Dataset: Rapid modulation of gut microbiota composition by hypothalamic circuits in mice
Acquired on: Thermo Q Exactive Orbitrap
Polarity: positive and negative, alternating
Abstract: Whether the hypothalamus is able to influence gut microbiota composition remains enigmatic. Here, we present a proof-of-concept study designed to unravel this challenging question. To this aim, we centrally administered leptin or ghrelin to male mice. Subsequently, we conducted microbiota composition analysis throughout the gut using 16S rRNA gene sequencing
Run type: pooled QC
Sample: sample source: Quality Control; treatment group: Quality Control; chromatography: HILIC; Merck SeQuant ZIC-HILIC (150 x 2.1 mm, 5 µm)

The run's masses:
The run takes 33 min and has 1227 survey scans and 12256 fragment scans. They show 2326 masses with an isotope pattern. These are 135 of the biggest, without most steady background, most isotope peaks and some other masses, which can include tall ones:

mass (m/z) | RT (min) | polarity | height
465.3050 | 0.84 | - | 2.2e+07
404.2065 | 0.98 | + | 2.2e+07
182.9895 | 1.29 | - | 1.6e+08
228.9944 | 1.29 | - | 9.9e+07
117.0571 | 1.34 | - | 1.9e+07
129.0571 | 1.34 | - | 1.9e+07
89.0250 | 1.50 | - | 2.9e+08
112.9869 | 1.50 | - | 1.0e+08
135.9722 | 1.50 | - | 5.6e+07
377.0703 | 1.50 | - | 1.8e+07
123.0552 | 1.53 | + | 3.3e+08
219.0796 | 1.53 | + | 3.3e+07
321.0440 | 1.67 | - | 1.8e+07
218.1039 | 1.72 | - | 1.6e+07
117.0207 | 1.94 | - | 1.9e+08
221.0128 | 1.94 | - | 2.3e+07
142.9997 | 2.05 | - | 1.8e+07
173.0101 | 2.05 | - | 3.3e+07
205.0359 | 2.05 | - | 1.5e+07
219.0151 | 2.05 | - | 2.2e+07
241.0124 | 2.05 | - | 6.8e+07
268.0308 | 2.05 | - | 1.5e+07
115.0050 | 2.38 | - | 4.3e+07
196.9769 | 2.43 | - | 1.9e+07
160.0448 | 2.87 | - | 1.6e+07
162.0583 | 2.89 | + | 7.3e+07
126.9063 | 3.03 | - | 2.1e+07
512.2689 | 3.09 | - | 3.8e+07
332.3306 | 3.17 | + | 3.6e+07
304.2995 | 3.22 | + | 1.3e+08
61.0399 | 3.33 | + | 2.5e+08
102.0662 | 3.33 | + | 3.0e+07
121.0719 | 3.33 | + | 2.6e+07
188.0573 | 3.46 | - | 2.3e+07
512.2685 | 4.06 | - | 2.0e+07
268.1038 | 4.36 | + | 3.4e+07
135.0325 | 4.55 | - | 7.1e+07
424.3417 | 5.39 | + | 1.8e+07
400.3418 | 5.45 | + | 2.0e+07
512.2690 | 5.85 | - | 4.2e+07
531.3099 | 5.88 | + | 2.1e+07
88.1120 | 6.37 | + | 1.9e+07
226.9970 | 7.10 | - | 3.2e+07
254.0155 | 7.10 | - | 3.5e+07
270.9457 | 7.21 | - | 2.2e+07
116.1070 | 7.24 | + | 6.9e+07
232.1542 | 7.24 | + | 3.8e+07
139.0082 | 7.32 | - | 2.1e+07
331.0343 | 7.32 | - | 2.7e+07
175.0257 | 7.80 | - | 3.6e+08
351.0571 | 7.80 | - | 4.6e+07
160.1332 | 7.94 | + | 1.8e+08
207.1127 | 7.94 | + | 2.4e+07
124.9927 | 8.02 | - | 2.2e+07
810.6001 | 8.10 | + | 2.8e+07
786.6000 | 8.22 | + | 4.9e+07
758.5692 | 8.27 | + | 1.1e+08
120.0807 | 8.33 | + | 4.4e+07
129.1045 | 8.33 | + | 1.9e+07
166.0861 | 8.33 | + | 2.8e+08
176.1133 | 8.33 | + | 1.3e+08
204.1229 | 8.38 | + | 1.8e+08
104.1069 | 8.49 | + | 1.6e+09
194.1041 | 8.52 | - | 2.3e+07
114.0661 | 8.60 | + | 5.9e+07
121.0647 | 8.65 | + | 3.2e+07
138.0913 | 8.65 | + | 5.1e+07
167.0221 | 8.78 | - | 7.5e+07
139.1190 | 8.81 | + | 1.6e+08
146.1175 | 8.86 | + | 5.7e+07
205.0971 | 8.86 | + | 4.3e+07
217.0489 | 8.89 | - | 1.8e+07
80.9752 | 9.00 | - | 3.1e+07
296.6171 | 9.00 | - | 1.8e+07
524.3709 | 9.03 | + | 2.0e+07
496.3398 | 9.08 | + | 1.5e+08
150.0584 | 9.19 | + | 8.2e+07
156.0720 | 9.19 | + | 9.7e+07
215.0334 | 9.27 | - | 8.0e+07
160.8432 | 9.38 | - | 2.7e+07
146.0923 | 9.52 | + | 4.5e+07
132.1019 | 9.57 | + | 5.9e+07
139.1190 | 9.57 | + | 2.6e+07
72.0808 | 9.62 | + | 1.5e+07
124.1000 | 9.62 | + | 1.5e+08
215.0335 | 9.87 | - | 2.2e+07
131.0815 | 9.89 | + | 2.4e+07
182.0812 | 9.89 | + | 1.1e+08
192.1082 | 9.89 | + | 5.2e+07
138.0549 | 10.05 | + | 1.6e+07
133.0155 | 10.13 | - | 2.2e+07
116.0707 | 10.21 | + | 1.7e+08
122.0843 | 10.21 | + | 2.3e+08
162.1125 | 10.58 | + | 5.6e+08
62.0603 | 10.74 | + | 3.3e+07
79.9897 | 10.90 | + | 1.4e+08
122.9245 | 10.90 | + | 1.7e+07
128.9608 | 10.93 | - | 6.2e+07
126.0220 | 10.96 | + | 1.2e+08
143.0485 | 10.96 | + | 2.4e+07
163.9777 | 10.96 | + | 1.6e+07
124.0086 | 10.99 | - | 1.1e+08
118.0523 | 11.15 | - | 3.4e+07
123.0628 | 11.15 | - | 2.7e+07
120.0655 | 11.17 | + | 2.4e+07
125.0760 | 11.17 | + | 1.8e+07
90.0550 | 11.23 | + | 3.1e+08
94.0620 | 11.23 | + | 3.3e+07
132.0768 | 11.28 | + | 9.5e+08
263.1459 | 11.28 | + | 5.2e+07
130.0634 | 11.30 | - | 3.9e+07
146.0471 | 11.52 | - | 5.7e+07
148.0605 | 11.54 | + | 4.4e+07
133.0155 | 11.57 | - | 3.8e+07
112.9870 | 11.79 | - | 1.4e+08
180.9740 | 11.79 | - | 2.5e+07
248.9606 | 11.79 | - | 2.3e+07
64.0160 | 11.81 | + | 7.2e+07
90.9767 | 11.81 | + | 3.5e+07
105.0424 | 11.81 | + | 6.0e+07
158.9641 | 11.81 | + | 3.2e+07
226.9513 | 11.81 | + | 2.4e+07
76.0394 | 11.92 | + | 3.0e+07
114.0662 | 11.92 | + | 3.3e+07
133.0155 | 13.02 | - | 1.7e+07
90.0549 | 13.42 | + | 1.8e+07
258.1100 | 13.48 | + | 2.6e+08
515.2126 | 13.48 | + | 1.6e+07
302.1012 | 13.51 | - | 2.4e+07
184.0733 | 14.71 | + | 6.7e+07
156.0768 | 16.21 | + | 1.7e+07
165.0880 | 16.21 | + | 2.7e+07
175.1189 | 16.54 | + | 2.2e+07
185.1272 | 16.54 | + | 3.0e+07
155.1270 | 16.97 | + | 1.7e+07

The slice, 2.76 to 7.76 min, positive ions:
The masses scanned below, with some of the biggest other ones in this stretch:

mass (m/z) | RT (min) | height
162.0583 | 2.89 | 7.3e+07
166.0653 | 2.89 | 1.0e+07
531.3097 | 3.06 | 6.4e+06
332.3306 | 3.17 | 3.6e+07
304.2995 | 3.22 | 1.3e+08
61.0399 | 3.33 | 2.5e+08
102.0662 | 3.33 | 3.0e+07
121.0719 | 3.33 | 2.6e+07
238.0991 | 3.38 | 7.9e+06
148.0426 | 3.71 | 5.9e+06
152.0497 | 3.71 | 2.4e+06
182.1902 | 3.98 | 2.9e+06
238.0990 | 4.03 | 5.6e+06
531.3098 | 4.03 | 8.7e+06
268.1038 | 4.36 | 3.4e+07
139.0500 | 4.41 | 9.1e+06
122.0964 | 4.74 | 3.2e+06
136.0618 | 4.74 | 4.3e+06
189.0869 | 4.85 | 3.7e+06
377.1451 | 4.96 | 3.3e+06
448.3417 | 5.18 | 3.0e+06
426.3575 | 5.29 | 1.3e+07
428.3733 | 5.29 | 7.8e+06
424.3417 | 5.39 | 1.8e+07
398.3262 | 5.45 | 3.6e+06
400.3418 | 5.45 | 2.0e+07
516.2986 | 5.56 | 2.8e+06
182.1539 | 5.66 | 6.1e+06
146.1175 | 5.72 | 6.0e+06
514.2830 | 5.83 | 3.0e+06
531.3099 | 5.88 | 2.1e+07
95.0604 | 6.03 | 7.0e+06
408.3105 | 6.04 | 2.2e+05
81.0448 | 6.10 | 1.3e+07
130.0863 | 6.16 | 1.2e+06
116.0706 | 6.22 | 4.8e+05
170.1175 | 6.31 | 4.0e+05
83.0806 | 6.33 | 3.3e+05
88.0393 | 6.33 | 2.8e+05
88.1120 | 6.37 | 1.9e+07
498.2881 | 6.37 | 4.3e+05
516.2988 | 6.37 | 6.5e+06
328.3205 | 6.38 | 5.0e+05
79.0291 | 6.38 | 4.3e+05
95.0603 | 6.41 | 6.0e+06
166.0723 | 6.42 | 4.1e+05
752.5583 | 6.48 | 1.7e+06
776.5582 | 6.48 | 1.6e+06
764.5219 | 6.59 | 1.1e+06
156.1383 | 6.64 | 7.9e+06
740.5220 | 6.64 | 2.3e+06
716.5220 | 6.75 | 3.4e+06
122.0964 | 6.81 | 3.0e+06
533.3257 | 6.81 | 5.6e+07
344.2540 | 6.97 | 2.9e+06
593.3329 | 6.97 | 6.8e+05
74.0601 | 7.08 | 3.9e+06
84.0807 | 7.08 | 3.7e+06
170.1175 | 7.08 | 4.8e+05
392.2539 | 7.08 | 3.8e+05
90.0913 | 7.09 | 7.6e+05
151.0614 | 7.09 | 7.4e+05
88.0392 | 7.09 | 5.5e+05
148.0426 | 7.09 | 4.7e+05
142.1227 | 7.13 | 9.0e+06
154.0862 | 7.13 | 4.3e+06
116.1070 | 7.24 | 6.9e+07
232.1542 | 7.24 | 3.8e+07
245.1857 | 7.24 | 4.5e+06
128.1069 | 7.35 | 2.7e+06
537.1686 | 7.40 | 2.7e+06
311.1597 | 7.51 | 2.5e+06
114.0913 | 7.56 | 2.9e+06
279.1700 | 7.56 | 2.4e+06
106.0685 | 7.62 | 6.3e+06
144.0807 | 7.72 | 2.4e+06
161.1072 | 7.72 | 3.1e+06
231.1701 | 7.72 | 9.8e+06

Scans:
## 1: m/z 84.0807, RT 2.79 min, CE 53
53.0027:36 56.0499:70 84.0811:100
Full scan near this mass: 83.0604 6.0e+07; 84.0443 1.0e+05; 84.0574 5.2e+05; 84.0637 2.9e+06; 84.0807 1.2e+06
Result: The ion is C5H10N+.
Structure candidates for C5H11NO [M+H-H2O]+, most likely first: 0.20 Isovaleramide, CC(C)CC(N)=O | 0.05 N-Butylformamide, CCCCNC=O | 0.75 something else
Peak formulas, by exact mass: 84.0811: C5H10N+ precursor | 56.0499: C3H6N+ loss of C2H4

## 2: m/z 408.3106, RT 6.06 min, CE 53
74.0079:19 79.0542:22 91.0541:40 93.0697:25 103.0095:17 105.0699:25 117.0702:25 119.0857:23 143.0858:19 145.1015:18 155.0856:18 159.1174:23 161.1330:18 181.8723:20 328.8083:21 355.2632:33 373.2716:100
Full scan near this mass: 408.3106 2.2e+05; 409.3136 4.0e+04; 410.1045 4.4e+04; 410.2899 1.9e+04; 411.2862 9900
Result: Tentative composition C24H42NO4+.
Structure candidates for C24H38O4 [M+NH4]+, most likely first: 0.13 3a,7k-chenodeoxy-cholic-acid, CC(CCC(=O)O)C1CCC2C3C(=O)CC4CC(O)CCC4(C)C3CCC12C | 0.04 CC(CCC(=O)O)C1CCC2C3CC(=O)C4CC(O)CCC4(C)C3CCC12C | 0.83 something else
Peak formulas, by exact mass: 355.2632: C24H35O2+ loss of 2 H2O + NH3 | 161.1330: C12H17+ | 159.1174: C12H15+ | 155.0856: C12H11+ | 145.1015: C11H13+ | 143.0858: C11H11+ | 119.0857: C9H11+ | 117.0702: C9H9+ | 105.0699: C8H9+ | 93.0697: C7H9+ | 91.0541: C7H7+ | 79.0542: C6H7+

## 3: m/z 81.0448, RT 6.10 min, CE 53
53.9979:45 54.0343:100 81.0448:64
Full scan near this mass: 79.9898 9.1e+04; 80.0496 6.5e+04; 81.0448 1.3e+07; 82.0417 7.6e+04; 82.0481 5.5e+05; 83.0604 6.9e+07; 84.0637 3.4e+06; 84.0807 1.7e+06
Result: Likely formula C4H4N2 ([M+H]+, ion C4H5N2+).
Peak formulas, by exact mass: 81.0448: C4H5N2+ precursor | 54.0343: C3H4N+ loss of HCN

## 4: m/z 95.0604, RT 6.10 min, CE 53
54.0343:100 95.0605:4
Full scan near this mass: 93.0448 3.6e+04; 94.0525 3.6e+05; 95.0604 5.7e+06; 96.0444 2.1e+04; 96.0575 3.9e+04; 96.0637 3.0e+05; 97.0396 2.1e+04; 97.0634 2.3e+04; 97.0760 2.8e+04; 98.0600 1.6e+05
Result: The ion is C5H7N2+.
Peak formulas, by exact mass: 95.0605: C5H7N2+ precursor | 54.0343: C3H4N+ loss of C2H3N

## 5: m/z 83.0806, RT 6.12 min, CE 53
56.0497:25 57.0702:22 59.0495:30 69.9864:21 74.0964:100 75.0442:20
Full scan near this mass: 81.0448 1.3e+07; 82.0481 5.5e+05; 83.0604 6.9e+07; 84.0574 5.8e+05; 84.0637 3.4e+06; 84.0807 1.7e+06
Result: No formula scored well. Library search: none. The spectrum may be mixed.

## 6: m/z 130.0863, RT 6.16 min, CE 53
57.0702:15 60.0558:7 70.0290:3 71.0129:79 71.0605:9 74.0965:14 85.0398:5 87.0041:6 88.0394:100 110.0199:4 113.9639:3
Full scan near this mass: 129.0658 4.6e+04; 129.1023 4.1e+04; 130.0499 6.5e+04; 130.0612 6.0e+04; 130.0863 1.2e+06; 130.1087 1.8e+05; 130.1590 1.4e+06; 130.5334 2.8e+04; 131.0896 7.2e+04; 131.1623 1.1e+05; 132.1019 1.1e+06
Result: Likely formula C6H11NO2 ([M+H]+, ion C6H12NO2+).
Structure candidates for C6H11NO2 [M+H]+, most likely first: 0.09 CC(C)NC(=O)C=CO (in silico) | 0.03 3-propoxyprop-2-enamide, CCCOC=CC(N)=O | 0.03 3-hydroxy-N-propylprop-2-enamide, CCCNC(=O)C=CO | 0.85 something else
Peak formulas, by exact mass: 88.0394: C3H6NO2+ loss of C3H6 | 74.0965: C4H12N+ loss of C2O2 | 71.0129: C3H3O2+ loss of C3H9N | 57.0702: C4H9+ loss of C2H3NO2

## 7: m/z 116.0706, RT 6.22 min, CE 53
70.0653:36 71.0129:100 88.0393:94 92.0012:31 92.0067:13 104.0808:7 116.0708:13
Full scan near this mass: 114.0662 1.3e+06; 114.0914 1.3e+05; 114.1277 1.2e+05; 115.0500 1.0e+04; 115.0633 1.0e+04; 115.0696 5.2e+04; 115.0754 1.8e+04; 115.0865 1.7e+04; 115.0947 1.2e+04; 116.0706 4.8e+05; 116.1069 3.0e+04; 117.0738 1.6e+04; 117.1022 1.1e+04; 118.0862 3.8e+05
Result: Likely formula C5H9NO2 ([M+H]+, ion C5H10NO2+).
Peak formulas, by exact mass: 116.0708: C5H10NO2+ precursor | 88.0393: C3H6NO2+ loss of C2H4 | 71.0129: C3H3O2+ loss of C2H7N | 70.0653: C4H8N+ loss of CH2O2

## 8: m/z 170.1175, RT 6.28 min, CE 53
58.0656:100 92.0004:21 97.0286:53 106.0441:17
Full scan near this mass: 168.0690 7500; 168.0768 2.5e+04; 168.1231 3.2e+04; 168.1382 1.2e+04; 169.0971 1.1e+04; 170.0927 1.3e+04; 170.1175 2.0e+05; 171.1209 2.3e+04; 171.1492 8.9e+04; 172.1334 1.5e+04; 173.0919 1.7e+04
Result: The ion is C9H16NO2+.
Peak formulas, by exact mass: 97.0286: C5H5O2+ loss of C4H11N | 58.0656: C3H8N+

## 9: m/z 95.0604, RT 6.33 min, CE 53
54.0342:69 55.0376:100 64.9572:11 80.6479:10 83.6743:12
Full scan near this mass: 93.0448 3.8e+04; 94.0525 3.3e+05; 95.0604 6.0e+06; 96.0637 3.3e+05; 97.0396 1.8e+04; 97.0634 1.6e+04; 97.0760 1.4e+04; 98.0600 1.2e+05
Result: Tentative composition C5H7N2+. Much of the strong signal is not assigned to this ion.

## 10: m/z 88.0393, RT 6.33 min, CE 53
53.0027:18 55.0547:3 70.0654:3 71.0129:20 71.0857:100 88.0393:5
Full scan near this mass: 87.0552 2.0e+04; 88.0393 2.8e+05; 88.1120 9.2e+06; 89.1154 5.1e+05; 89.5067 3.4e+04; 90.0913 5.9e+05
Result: The ion is C3H6NO2+. Much of the strong signal is not assigned to this ion. The spectrum may be mixed.

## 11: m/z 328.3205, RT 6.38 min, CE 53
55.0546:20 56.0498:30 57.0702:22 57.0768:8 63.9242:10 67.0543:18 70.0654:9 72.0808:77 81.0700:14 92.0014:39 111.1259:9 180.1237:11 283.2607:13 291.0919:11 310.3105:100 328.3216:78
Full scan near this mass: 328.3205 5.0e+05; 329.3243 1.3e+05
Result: Likely formula C20H41NO2 ([M+H]+, ion C20H42NO2+). This scan alone may not settle the call.
Structure candidates for C20H41NO2 [M+H]+, most likely first: 0.22 N-ethyl-N-(2-hydroxyethyl)hexadecanamide, CCCCCCCCCCCCCCCC(=O)N(CC)CCO | 0.12 1-(dimethylamino)ethyl hexadecanoate, CCCCCCCCCCCCCCCC(=O)OC(C)N(C)C | 0.03 N-(4-hydroxybutyl)hexadecanamide, CCCCCCCCCCCCCCCC(=O)NCCCCO | 0.03 (2-amino-2-methylpropyl) hexadecanoate, CCCCCCCCCCCCCCCC(=O)OCC(C)(C)N | 0.03 2-(dimethylamino)ethyl hexadecanoate, CCCCCCCCCCCCCCCC(=O)OCCN(C)C | 0.57 something else
Peak formulas, by exact mass: 328.3216: C20H42NO2+ precursor | 310.3105: C20H40NO+ loss of H2O | 81.0700: C6H9+ | 72.0808: C4H10N+ | 70.0654: C4H8N+ | 67.0543: C5H7+ | 57.0702: C4H9+ | 56.0498: C3H6N+ | 55.0546: C4H7+

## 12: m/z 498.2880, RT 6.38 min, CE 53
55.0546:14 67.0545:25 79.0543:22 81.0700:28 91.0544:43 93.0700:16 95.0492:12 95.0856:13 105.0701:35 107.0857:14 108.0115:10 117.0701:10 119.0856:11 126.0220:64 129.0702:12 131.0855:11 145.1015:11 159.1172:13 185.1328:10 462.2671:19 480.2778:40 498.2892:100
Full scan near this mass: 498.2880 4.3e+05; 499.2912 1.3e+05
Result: [M+H-H2O]+ of C26H45NO7S; probably Taurocholic acid, CC(CCC(=O)NCCS(=O)(=O)O)C1CCC2C3C(O)CC4CC(O)CCC4(C)C3CC(O)C12C or a near isomer.
Structure candidates for C26H45NO7S [M+H-H2O]+, most likely first: 0.35 Taurocholic acid, CC(CCC(=O)NCCS(=O)(=O)O)C1CCC2C3C(O)CC4CC(O)CCC4(C)C3CC(O)C12C | 0.03 CC(CCC(=O)O)C1CCC2C3C(O)CC4CC(NCCS(=O)(=O)O)CCC4(C)C3CC(O)C12C | 0.62 something else
Peak formulas, by exact mass: 498.2892: C26H44NO6S+ precursor | 480.2778: C26H42NO5S+ loss of H2O | 462.2671: C26H40NO4S+ loss of 2 H2O | 185.1328: C14H17+ | 159.1172: C12H15+ | 145.1015: C11H13+ | 131.0855: C10H11+ | 129.0702: C10H9+ | 126.0220: C2H8NO3S+ | 119.0856: C9H11+ | 117.0701: C9H9+ | 108.0115: C2H6NO2S+ | 107.0857: C8H11+ | 105.0701: C8H9+ | 95.0856: C7H11+ | 95.0492: C6H7O+ | 93.0700: C7H9+ | 91.0544: C7H7+ | 81.0700: C6H9+ | 79.0543: C6H7+ | 67.0545: C5H7+ | 55.0546: C4H7+

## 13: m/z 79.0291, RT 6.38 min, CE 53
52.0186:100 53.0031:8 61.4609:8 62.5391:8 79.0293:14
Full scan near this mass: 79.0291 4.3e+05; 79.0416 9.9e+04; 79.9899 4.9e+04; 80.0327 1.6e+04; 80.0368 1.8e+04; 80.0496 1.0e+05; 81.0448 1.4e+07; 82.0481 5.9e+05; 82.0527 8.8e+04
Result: Likely formula C4H2N2 ([M+H]+, ion C4H3N2+).
Peak formulas, by exact mass: 79.0293: C4H3N2+ precursor | 52.0186: C3H2N+ loss of HCN

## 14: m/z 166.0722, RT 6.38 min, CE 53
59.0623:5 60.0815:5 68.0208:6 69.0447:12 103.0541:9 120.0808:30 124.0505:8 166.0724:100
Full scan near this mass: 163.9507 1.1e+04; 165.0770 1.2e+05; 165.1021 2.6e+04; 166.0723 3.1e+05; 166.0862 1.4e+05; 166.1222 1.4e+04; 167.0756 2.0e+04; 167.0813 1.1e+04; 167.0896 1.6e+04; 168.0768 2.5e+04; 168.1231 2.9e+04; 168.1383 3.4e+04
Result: The ion is C6H8N5O+. This scan alone may not settle the call.

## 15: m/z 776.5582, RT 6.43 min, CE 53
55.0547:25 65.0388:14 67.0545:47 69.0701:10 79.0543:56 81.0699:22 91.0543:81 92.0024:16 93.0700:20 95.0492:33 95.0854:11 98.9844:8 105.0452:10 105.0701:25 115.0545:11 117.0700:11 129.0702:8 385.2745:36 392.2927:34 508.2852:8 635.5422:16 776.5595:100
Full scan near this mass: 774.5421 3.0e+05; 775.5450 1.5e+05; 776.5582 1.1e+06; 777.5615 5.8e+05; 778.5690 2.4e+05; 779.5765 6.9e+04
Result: Tentative composition C45H79NO7P+.
Peak formulas, by exact mass: 776.5595: C45H79NO7P+ precursor | 635.5422: C43H71O3+ | 392.2927: C20H43NO4P+ | 385.2745: C25H37O3+ | 129.0702: C10H9+ | 117.0700: C9H9+ | 115.0545: C9H7+ | 105.0701: C8H9+ | 98.9844: H4O4P+ | 95.0854: C7H11+ | 95.0492: C6H7O+ | 93.0700: C7H9+ | 91.0543: C7H7+ | 81.0699: C6H9+ | 79.0543: C6H7+ | 69.0701: C5H9+ | 67.0545: C5H7+ | 65.0388: C5H5+ | 55.0547: C4H7+

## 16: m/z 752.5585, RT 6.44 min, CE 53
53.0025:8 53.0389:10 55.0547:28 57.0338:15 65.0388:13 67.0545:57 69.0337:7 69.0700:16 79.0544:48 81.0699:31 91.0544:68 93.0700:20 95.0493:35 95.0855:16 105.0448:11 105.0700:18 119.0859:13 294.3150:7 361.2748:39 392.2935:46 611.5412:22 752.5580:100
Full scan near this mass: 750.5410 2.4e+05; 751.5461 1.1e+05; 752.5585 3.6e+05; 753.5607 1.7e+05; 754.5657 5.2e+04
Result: Likely formula C43H78NO7P ([M+H]+, ion C43H79NO7P+). Class: Glycerophospholipids.
Peak formulas, by exact mass: 752.5580: C43H79NO7P+ precursor | 611.5412: C41H71O3+ | 392.2935: C20H43NO4P+ | 361.2748: C23H37O3+ | 294.3150: C20H40N+ | 119.0859: C9H11+ | 105.0700: C8H9+ | 95.0855: C7H11+ | 95.0493: C6H7O+ | 93.0700: C7H9+ | 91.0544: C7H7+ | 81.0699: C6H9+ | 79.0544: C6H7+ | 69.0700: C5H9+ | 69.0337: C4H5O+ | 67.0545: C5H7+ | 65.0388: C5H5+ | 57.0338: C3H5O+ | 55.0547: C4H7+ | 53.0389: C4H5+ | 53.0025: C3HO+

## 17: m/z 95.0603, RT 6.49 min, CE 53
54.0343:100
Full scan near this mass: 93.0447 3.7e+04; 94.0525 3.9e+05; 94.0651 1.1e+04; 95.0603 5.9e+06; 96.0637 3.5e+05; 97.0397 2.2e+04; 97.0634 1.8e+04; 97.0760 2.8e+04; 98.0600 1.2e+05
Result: The ion is C5H7N2+.
Peak formulas, by exact mass: 54.0343: C3H4N+ loss of C2H3N

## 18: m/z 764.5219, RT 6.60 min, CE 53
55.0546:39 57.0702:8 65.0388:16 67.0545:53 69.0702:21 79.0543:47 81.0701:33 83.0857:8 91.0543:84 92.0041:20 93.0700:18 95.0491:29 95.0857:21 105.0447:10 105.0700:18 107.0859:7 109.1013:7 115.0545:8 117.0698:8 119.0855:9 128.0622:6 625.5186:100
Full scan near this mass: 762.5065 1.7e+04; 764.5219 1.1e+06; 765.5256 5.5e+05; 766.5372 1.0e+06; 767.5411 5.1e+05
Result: Tentative composition C43H75NO8P+.
Peak formulas, by exact mass: 625.5186: C41H69O4+ | 119.0855: C9H11+ | 117.0698: C9H9+ | 115.0545: C9H7+ | 109.1013: C8H13+ | 107.0859: C8H11+ | 105.0700: C8H9+ | 95.0857: C7H11+ | 95.0491: C6H7O+ | 93.0700: C7H9+ | 91.0543: C7H7+ | 83.0857: C6H11+ | 81.0701: C6H9+ | 79.0543: C6H7+ | 69.0702: C5H9+ | 67.0545: C5H7+ | 65.0388: C5H5+ | 57.0702: C4H9+ | 55.0546: C4H7+

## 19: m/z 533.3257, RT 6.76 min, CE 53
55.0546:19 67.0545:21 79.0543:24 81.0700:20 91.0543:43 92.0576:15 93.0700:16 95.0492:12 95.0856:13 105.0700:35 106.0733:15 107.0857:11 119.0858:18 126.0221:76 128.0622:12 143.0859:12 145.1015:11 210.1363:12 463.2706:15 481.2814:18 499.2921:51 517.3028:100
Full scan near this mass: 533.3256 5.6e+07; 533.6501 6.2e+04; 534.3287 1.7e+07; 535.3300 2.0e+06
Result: Tentative composition C26H49N2O7S+.
Peak formulas, by exact mass: 210.1363: C11H18N2O2+• | 145.1015: C11H13+ | 143.0859: C11H11+ | 128.0622: C10H8+• | 126.0221: C2H8NO3S+ | 119.0858: C9H11+ | 107.0857: C8H11+ | 105.0700: C8H9+ | 95.0856: C7H11+ | 95.0492: C6H7O+ | 93.0700: C7H9+ | 91.0543: C7H7+ | 81.0700: C6H9+ | 79.0543: C6H7+ | 67.0545: C5H7+ | 55.0546: C4H7+

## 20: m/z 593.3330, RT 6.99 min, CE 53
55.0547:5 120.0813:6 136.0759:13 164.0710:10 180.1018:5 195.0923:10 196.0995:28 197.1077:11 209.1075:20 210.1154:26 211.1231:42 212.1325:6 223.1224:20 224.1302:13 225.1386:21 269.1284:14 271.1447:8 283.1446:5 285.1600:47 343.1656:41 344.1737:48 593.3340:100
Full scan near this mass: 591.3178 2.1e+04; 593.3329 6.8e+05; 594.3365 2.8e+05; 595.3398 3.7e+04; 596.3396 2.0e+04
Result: Tentative composition C33H45N4O6+. The call may need more than this one scan.
Structure candidates for C33H44N4O6 [M+H]+, most likely first: 0.37 Urobilinogen, CCC1=C(C)C(Cc2[nH]c(Cc3[nH]c(CC4NC(=O)C(C)=C4CC)c(C)c3CCC(=O)O)c(CCC(=O)O)c2C)NC1=O | 0.06 CCC=C(C)C(Cc1[nH]c(C=C2N=C(CC3NC(=O)C(C)=C3CC)C(C)=C2CCC(=O)O)c(CCC(=O)O)c1C)NC=O | 0.57 something else
Peak formulas, by exact mass: 593.3340: C33H45N4O6+ precursor | 344.1737: C19H24N2O4+• | 343.1656: C19H23N2O4+ | 285.1600: C17H21N2O2+ | 283.1446: C17H19N2O2+ | 271.1447: C16H19N2O2+ | 269.1284: C16H17N2O2+ | 225.1386: C15H17N2+ | 224.1302: C15H16N2+• | 223.1224: C15H15N2+ | 211.1231: C14H15N2+ | 210.1154: C14H14N2+• | 209.1075: C14H13N2+ | 197.1077: C13H13N2+ | 196.0995: C13H12N2+• | 195.0923: C13H11N2+ | 180.1018: C10H14NO2+ | 164.0710: C9H10NO2+ | 136.0759: C8H10NO+ | 120.0813: C8H10N+ | 55.0547: C4H7+

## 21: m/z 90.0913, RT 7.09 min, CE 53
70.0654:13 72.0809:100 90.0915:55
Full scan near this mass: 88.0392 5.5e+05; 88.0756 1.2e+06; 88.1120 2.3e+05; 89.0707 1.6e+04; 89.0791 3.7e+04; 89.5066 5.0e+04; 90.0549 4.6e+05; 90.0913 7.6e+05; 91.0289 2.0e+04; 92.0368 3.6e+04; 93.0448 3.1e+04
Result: [M+H]+ of C4H11NO, probably Dimethylethanolamine, CN(C)CCO.
Structure candidates for C4H11NO [M+H]+, most likely first: 0.77 Dimethylethanolamine, CN(C)CCO | 0.23 something else
Peak formulas, by exact mass: 90.0915: C4H12NO+ precursor | 72.0809: C4H10N+ loss of H2O

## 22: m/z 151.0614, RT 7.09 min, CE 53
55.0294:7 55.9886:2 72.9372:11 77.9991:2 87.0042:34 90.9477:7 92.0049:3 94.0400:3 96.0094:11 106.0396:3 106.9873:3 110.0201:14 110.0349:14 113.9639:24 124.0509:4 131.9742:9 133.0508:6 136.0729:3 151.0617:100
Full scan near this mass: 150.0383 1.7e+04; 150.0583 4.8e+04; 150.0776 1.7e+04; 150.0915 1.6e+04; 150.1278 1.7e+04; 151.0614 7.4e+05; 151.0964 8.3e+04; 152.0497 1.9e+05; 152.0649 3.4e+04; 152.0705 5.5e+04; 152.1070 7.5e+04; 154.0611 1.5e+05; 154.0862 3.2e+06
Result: The ion is C6H7N4O+. This scan alone may not settle the call.

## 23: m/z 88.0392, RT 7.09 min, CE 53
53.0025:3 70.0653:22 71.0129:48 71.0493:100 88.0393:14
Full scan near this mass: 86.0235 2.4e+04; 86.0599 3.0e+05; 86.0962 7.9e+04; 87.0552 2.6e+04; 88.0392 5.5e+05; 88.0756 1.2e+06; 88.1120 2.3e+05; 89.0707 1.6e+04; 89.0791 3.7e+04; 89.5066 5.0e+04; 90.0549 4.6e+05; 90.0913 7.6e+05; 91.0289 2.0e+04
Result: The ion is C3H6NO2+. Much of the strong signal is not assigned to this ion. The spectrum may be mixed.

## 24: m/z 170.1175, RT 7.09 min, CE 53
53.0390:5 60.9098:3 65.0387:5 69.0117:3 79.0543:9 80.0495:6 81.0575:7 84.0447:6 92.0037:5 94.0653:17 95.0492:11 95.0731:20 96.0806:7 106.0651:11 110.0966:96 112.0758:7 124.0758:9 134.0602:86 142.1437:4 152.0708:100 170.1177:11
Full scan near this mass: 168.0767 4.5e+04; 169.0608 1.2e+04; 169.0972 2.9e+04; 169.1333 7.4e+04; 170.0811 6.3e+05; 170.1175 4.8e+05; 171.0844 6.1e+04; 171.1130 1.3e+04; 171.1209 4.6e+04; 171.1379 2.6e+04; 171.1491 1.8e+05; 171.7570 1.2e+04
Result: The ion is C9H16NO2+. The spectrum may be mixed.

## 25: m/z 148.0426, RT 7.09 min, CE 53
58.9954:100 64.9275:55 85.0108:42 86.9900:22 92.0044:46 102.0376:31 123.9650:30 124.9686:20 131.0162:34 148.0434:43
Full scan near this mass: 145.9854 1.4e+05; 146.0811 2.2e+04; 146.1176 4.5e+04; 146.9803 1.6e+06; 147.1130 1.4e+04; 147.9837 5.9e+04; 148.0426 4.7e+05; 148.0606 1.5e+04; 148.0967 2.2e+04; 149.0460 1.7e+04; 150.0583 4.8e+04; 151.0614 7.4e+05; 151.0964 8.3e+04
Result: Likely formula C5H9NO2S ([M+H]+, ion C5H10NO2S+).
Structure candidates for C5H9NO2S [M+H]+, most likely first: 0.28 2-methyl-1,3-thiazolidine-4-carboxylic acid, CC1NC(C(=O)O)CS1 | 0.05 S-Vinylcysteine, C=CSCC(N)C(=O)O | 0.67 something else
Peak formulas, by exact mass: 148.0434: C5H10NO2S+ precursor | 131.0162: C5H7O2S+ loss of NH3 | 102.0376: C4H8NS+ loss of CH2O2 | 86.9900: C3H3OS+ loss of C2H7NO | 85.0108: C4H5S+ loss of CH5NO2 | 58.9954: C2H3S+ loss of C3H7NO2

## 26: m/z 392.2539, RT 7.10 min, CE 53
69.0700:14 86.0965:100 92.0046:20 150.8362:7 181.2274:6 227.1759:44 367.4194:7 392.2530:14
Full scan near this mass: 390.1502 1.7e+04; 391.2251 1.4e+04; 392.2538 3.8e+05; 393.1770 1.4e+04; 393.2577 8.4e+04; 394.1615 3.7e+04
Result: [M+H]+ of C21H33N3O4; best candidate, uncertain: CNC(=O)C(NC(=O)C(CCCc1ccccc1)C(C)N(O)C=O)C(C)(C)C.
Structure candidates for C21H33N3O4 [M+H]+, most likely first: 0.51 CNC(=O)C(NC(=O)C(CCCc1ccccc1)C(C)N(O)C=O)C(C)(C)C | 0.49 something else
Peak formulas, by exact mass: 392.2530: C21H34N3O4+ precursor | 227.1759: C12H23N2O2+ | 86.0965: C5H12N+ | 69.0700: C5H9+

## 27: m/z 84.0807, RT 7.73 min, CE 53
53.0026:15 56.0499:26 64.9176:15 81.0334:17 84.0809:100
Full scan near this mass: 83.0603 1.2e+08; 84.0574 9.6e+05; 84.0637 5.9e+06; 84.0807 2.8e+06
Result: Likely formula C5H9N ([M+H]+, ion C5H10N+). The spectrum may be mixed.

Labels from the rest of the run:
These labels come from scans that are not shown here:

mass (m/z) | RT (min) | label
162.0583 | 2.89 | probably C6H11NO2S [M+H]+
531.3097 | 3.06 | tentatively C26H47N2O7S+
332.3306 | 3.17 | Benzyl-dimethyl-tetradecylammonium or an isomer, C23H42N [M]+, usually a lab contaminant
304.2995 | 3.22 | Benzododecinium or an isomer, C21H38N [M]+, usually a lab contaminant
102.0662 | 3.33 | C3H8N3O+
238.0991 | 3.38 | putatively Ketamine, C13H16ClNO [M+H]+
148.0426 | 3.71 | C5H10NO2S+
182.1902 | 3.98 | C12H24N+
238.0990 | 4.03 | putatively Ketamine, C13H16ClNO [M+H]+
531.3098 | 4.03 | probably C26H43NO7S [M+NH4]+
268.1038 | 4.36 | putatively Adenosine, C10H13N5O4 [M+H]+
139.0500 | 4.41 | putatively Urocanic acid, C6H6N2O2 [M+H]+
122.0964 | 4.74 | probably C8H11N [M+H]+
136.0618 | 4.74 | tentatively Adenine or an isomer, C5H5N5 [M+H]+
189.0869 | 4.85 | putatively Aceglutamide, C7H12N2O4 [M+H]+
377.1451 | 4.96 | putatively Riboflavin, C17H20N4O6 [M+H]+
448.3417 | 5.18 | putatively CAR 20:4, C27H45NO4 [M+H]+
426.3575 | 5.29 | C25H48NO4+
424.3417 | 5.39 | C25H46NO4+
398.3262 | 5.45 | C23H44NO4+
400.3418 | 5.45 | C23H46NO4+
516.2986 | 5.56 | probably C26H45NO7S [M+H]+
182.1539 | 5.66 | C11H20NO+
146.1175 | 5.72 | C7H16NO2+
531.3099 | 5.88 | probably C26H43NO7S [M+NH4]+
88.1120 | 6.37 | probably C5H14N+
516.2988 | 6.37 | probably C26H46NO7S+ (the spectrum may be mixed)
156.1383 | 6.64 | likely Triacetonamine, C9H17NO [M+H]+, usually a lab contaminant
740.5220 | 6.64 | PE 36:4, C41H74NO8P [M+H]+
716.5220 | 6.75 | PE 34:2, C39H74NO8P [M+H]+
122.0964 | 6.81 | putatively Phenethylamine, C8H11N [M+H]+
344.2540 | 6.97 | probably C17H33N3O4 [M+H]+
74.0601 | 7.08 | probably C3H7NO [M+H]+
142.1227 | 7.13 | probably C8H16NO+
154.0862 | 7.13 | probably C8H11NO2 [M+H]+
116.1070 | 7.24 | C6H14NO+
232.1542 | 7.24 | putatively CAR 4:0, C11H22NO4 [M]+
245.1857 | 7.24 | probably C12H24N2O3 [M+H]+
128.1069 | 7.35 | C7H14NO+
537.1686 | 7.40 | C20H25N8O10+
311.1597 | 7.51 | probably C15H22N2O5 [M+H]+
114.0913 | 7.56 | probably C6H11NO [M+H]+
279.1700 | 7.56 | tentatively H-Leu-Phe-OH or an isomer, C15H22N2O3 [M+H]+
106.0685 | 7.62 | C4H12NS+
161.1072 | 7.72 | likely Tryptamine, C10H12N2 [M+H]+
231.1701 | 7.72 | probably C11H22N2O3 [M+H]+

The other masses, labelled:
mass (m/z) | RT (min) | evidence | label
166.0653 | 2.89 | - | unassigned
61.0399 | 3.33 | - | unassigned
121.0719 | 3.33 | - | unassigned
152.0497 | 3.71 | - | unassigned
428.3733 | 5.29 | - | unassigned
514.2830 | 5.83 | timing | probably [M+H]+ of the molecule that gives 531.3099 (C26H43NO7S)
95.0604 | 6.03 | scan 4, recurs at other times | C5H7N2+ (perhaps background, or a peak's tail)
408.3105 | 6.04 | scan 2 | tentatively C24H42NO4+
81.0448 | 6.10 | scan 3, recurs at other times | probably C4H4N2 [M+H]+ (perhaps background, or a peak's tail)
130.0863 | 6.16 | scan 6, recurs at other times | probably C6H11NO2 [M+H]+ (perhaps background, or a peak's tail)
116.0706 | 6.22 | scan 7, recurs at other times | probably C5H9NO2 [M+H]+ (perhaps background, or a peak's tail)
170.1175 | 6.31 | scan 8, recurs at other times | C9H16NO2+ (perhaps background, or a peak's tail)
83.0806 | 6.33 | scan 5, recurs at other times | unassigned (perhaps background, or a peak's tail)
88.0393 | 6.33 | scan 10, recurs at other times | probably C3H6NO2+ (the spectrum may be mixed) (perhaps background, or a peak's tail)
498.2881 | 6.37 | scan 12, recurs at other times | likely Taurocholic acid or an isomer, C26H45NO7S [M+H-H2O]+ (perhaps background, or a peak's tail)
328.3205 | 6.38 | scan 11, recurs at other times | probably C20H41NO2 [M+H]+ (perhaps background, or a peak's tail)
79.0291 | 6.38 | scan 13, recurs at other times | probably C4H2N2 [M+H]+ (perhaps background, or a peak's tail)
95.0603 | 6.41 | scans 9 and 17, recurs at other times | tentatively C5H7N2+ (the spectrum may be mixed) (perhaps background, or a peak's tail)
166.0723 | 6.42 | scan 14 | probably C6H8N5O+
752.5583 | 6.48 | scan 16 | probably C43H78NO7P [M+H]+
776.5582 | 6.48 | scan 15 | tentatively C45H79NO7P+
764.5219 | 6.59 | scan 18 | tentatively C43H75NO8P+
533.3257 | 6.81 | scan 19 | tentatively C26H49N2O7S+
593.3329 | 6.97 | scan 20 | tentatively C33H45N4O6+
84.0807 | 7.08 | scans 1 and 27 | probably C5H9N [M+H]+ (the spectrum may be mixed)
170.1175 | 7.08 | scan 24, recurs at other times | probably C9H16NO2+ (the spectrum may be mixed) (perhaps background, or a peak's tail)
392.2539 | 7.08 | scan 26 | tentatively CNC(=O)C(NC(=O)C(CCCc1ccccc1)C(C)N(O)C=O)C(C)(C)C, C21H33N3O4 [M+H]+
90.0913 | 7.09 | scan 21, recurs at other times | likely Dimethylethanolamine, C4H11NO [M+H]+ (perhaps background, or a peak's tail)
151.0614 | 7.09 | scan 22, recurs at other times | probably C6H7N4O+ (perhaps background, or a peak's tail)
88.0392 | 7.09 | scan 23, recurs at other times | probably C3H6NO2+ (the spectrum may be mixed) (perhaps background, or a peak's tail)
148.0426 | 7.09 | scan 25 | probably C5H9NO2S [M+H]+
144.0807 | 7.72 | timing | probably [M+H-NH3]+ of the molecule that gives 161.1072 (likely Tryptamine)

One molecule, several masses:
- At 5.88 min, 2 masses probably come from one molecule, C26H43NO7S: 531.3099 [M+NH4]+ and 514.2830 [M+H]+.
- At 7.72 min, 2 masses probably come from one molecule, likely Tryptamine (C10H12N2): 161.1072 [M+H]+ and 144.0807 [M+H-NH3]+.